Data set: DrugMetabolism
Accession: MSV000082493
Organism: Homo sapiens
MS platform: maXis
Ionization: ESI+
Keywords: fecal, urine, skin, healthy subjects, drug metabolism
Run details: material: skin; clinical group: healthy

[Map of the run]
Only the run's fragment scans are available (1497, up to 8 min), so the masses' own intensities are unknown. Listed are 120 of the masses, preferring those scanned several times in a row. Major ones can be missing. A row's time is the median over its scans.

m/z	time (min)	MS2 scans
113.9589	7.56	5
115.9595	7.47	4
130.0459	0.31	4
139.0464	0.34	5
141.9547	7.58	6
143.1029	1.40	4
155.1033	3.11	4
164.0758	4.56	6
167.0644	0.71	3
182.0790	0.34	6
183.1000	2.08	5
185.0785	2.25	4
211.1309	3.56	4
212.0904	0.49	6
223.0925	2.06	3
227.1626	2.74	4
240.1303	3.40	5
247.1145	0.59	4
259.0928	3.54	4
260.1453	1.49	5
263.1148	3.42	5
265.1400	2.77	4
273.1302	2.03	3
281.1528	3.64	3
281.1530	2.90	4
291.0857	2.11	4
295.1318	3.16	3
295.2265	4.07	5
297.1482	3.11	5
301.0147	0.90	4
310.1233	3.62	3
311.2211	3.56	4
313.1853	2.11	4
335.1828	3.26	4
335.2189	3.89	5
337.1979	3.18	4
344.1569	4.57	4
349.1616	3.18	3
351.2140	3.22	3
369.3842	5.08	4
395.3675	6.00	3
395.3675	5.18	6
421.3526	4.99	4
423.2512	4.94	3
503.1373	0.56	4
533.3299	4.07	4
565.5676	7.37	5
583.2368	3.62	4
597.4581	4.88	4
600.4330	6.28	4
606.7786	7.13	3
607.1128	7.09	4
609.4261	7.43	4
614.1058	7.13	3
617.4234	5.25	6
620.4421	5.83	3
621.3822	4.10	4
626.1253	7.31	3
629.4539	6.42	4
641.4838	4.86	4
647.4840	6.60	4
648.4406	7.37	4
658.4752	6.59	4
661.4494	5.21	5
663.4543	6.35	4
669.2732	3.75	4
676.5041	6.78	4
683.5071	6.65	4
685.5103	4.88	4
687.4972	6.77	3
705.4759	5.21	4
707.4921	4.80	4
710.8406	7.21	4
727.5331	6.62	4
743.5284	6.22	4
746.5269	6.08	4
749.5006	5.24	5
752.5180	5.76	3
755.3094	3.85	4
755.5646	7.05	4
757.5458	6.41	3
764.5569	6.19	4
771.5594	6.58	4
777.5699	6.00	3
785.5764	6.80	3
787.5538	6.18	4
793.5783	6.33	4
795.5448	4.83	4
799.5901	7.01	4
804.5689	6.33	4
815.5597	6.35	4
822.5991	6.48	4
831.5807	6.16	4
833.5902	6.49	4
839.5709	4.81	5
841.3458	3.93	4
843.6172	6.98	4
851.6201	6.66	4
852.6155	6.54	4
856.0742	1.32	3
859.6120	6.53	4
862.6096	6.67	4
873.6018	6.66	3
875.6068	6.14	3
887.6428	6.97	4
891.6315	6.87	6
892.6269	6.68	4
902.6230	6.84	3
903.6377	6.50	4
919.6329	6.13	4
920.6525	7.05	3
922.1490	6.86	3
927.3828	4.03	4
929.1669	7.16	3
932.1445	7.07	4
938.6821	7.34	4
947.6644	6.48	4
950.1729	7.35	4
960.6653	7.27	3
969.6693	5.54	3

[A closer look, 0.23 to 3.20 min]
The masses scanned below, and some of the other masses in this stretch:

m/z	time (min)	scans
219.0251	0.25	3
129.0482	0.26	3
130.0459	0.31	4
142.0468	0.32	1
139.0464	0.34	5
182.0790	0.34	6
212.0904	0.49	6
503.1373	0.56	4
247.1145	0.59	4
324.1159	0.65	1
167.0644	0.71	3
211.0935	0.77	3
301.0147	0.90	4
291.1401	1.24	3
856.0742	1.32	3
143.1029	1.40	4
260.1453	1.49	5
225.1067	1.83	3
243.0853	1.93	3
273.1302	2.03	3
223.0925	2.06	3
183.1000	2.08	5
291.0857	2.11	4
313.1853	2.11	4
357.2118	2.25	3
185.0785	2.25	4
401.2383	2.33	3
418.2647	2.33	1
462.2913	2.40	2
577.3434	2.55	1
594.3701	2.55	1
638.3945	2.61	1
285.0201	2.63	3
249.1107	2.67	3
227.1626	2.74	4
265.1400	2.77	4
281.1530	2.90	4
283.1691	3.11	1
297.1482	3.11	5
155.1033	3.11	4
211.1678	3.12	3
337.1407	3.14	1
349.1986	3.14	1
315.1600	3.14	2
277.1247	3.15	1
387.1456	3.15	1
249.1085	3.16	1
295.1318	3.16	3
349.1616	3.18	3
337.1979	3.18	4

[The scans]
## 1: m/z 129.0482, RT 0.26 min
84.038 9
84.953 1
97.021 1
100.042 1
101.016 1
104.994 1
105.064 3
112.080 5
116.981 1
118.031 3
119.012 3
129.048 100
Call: Neutral losses: C2H4 to 101.016, CH4O to 97.021.

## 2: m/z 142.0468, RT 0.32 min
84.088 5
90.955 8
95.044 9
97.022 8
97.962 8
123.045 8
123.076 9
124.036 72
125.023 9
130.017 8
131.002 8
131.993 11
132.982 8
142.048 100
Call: Ion formula probably C4H9NNaO3+. This ion alone may not settle the call.

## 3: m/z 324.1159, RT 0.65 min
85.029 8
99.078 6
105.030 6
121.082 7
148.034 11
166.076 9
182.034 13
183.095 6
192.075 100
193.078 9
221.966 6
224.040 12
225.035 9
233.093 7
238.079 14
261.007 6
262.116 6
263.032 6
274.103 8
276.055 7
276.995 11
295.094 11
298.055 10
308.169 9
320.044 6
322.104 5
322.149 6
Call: Neutral losses: C5H8O4 to 192.075. Fragments with one fitting formula: 85.029 C4H5O2+.

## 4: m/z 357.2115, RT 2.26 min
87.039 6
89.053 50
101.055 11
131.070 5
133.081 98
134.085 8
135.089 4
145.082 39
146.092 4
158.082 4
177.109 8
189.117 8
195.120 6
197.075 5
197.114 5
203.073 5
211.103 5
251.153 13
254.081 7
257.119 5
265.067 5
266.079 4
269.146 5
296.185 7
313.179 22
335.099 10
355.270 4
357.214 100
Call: Ion formula probably C15H33O9+. This ion alone may not settle the call. Some main peaks are unassigned, so the spectrum may be mixed.

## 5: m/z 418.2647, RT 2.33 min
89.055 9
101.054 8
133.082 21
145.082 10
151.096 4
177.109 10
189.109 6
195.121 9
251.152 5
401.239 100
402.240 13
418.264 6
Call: The ion is C17H40NO10+. This ion alone may not settle the call.
Peaks: 195.121: C8H19O5+; 401.239: C17H37O10+ (NH3 lost); 418.264: C17H40NO10+ precursor

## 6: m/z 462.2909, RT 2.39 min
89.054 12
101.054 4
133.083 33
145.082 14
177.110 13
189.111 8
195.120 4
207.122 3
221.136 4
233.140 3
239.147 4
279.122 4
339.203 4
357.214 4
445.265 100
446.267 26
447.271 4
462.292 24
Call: Likely formula C19H40O11 ([M+NH4]+, ion C19H44NO11+).
Candidates for C19H40O11 [M+NH4]+, with the chance of each: OCCOCCOCCOCCOCCOCC(O)COCCOCCOCCO (in silico) 0.06; OCCOCCOCCOCCOCC(O)COCCOCCOCCOCCO (in silico) 0.04; not listed 0.90
Peaks: 177.110: C8H17O4+; 189.111: C9H17O4+; 195.120: C8H19O5+; 445.265: C19H41O11+ (NH3 lost); 462.292: C19H44NO11+ precursor

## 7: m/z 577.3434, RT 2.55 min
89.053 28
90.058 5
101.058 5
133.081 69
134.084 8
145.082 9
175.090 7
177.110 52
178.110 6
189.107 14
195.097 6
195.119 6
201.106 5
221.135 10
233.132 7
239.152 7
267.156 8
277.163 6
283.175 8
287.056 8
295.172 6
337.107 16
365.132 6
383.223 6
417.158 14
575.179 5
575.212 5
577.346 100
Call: Ion formula probably C25H53O14+. A better scan would help confirm this.

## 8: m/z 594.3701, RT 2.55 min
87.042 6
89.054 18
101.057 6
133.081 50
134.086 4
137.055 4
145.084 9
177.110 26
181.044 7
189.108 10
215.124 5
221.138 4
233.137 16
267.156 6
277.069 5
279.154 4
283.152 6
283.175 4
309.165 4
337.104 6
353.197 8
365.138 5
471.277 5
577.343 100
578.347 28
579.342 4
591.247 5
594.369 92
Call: Ion formula probably C25H56NO14+. This ion alone may not settle the call.
Peaks: 87.042: C4H7O2+; 145.084: C7H13O3+; 177.110: C8H17O4+; 221.138: C10H21O5+; 233.137: C11H21O5+; 267.156: C15H23O4+; 277.069: C14H13O6+; 283.152: C15H23O5+; 577.343: C25H53O14+ (NH3 lost); 594.369: C25H56NO14+ precursor

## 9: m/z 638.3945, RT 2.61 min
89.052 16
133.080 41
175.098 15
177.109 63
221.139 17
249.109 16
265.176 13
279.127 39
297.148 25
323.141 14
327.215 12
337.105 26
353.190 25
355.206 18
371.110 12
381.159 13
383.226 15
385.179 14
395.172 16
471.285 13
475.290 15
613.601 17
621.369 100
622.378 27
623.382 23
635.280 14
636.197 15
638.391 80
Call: Ion formula probably C27H60NO15+. A better scan would help confirm this.

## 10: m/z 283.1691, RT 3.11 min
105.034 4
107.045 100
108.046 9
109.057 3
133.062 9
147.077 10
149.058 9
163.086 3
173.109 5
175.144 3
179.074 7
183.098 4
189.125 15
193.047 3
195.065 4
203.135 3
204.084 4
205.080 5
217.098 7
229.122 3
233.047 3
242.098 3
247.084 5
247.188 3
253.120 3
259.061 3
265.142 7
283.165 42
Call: Ion formula probably C19H23O2+. A better scan would help confirm this. Some main peaks are unassigned, so the spectrum may be mixed.

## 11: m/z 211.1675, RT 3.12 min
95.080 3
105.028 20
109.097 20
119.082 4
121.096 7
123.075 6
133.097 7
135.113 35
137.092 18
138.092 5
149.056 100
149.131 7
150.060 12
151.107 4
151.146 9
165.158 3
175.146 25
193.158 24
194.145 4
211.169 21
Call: Likely formula C13H22O2 ([M+H]+, ion C13H23O2+). Some main peaks are unassigned, so the spectrum may be mixed.

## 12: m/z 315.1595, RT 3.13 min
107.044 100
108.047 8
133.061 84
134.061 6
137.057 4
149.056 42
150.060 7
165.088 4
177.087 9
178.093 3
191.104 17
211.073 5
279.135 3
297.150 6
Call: Ion formula probably C19H23O4+. This ion alone may not settle the call. Some main peaks are unassigned, so the spectrum may be mixed.

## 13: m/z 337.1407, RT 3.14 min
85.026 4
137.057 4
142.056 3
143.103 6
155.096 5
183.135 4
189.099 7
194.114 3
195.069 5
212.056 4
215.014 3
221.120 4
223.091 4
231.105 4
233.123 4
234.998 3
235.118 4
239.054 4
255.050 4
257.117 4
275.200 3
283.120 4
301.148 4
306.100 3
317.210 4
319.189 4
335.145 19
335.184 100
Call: The ion is C19H22NaO4+. This ion alone may not settle the call.

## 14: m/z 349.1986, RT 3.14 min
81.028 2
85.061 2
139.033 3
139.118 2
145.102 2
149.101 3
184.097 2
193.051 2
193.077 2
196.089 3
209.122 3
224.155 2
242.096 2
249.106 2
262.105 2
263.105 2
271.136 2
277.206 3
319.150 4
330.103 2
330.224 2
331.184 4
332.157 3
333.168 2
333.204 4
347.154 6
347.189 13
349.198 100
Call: Ion formula probably C20H29O5+. A better scan would help confirm this.

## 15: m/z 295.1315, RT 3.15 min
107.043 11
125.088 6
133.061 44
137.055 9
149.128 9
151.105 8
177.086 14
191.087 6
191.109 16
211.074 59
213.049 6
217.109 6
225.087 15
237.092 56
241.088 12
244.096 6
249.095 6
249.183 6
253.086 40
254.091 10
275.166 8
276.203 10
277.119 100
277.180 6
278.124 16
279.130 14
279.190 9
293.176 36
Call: Likely formula C19H18O3 ([M+H]+, ion C19H19O3+). A better scan would help confirm this.
Peaks: 191.087: C15H11+; 211.074: C14H11O2+ (C5H8O lost); 237.092: C16H13O2+ (C3H6O lost); 253.086: C16H13O3+ (C3H6 lost); 277.119: C19H17O2+ (H2O lost)

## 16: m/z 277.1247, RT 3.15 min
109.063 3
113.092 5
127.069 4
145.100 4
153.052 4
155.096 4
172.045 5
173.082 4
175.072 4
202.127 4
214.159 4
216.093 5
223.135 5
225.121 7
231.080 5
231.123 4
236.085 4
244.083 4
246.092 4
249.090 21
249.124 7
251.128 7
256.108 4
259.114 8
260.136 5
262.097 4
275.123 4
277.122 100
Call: Ion formula probably C19H17O2+. A better scan would help confirm this.

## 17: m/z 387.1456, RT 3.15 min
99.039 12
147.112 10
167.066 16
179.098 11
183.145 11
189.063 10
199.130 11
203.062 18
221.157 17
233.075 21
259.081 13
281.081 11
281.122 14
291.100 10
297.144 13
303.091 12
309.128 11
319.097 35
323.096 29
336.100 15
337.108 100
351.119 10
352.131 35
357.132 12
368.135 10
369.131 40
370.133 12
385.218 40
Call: Ion formula probably C21H23O7+. A better scan would help confirm this.
Candidates for C21H22O7 [M+H]+, with the chance of each: COc1cc(C2Oc3c(OC)cc(C=CC=O)cc3C2CO)cc(OC)c1O 0.10; not listed 0.90
Peaks: 259.081: C11H15O7+; 281.081: C17H13O4+; 291.100: C19H15O3+; 319.097: C20H15O4+; 337.108: C20H17O5+; 351.119: C21H19O5+ (2 H2O lost); 357.132: C20H21O6+ (CH2O lost); 369.131: C21H21O6+ (H2O lost)

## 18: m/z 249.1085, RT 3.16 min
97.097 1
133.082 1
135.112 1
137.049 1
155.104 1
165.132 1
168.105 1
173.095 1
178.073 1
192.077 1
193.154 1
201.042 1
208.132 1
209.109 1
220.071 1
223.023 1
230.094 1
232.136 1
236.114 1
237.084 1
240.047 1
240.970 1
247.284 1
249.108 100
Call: The ion is C12H18NaO4+. This ion alone may not settle the call.

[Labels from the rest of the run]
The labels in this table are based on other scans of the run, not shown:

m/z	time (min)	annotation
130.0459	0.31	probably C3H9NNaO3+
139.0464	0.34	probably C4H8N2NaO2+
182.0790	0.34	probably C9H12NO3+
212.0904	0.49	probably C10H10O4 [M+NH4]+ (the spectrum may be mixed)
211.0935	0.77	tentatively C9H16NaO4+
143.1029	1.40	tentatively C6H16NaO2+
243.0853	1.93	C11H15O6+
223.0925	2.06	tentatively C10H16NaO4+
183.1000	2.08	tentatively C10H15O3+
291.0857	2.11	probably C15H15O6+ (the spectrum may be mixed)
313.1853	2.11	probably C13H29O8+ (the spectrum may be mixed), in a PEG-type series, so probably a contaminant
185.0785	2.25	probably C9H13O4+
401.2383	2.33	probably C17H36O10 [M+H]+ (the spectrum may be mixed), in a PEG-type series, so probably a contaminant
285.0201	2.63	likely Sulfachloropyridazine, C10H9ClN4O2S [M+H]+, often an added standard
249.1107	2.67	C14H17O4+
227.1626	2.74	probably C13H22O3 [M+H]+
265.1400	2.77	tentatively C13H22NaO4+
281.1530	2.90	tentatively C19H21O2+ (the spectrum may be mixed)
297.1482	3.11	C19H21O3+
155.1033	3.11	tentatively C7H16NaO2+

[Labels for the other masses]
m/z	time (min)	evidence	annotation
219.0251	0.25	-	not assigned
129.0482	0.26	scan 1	not assigned
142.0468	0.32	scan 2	tentatively C4H9NNaO3+
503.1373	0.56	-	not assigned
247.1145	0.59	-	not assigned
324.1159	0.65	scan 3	not assigned
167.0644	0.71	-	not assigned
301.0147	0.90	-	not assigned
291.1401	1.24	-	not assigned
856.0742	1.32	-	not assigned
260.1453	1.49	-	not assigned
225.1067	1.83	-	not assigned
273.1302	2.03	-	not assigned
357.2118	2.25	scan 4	tentatively C15H33O9+ (the spectrum may be mixed), in a PEG-type series, so probably a contaminant
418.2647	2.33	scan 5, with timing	probably [M+NH4]+ of the molecule that gives 401.2383 (C17H36O10), in a PEG-type series, so probably a contaminant
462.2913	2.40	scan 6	probably C19H40O11 [M+NH4]+, in a PEG-type series, so probably a contaminant
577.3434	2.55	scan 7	tentatively C25H53O14+, in a PEG-type series, so probably a contaminant
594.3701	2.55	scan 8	tentatively C25H56NO14+, in a PEG-type series, so probably a contaminant
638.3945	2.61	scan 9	tentatively C27H60NO15+, in a PEG-type series, so probably a contaminant
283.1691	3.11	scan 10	tentatively C19H23O2+ (the spectrum may be mixed)
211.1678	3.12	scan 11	probably C13H22O2 [M+H]+ (the spectrum may be mixed)
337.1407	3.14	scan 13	probably C19H22NaO4+
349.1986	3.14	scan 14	tentatively C20H29O5+
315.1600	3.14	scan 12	tentatively C19H23O4+ (the spectrum may be mixed)
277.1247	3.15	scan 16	tentatively C19H17O2+
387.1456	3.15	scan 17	tentatively C21H23O7+
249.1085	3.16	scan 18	probably C12H18NaO4+
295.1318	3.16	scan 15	probably C19H18O3 [M+H]+
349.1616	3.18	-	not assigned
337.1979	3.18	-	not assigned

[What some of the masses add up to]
- At 2.33 min, 2 masses probably come from one molecule, C17H36O10, in a PEG-type series, so probably a contaminant: 401.2383 [M+H]+ and 418.2647 [M+NH4]+.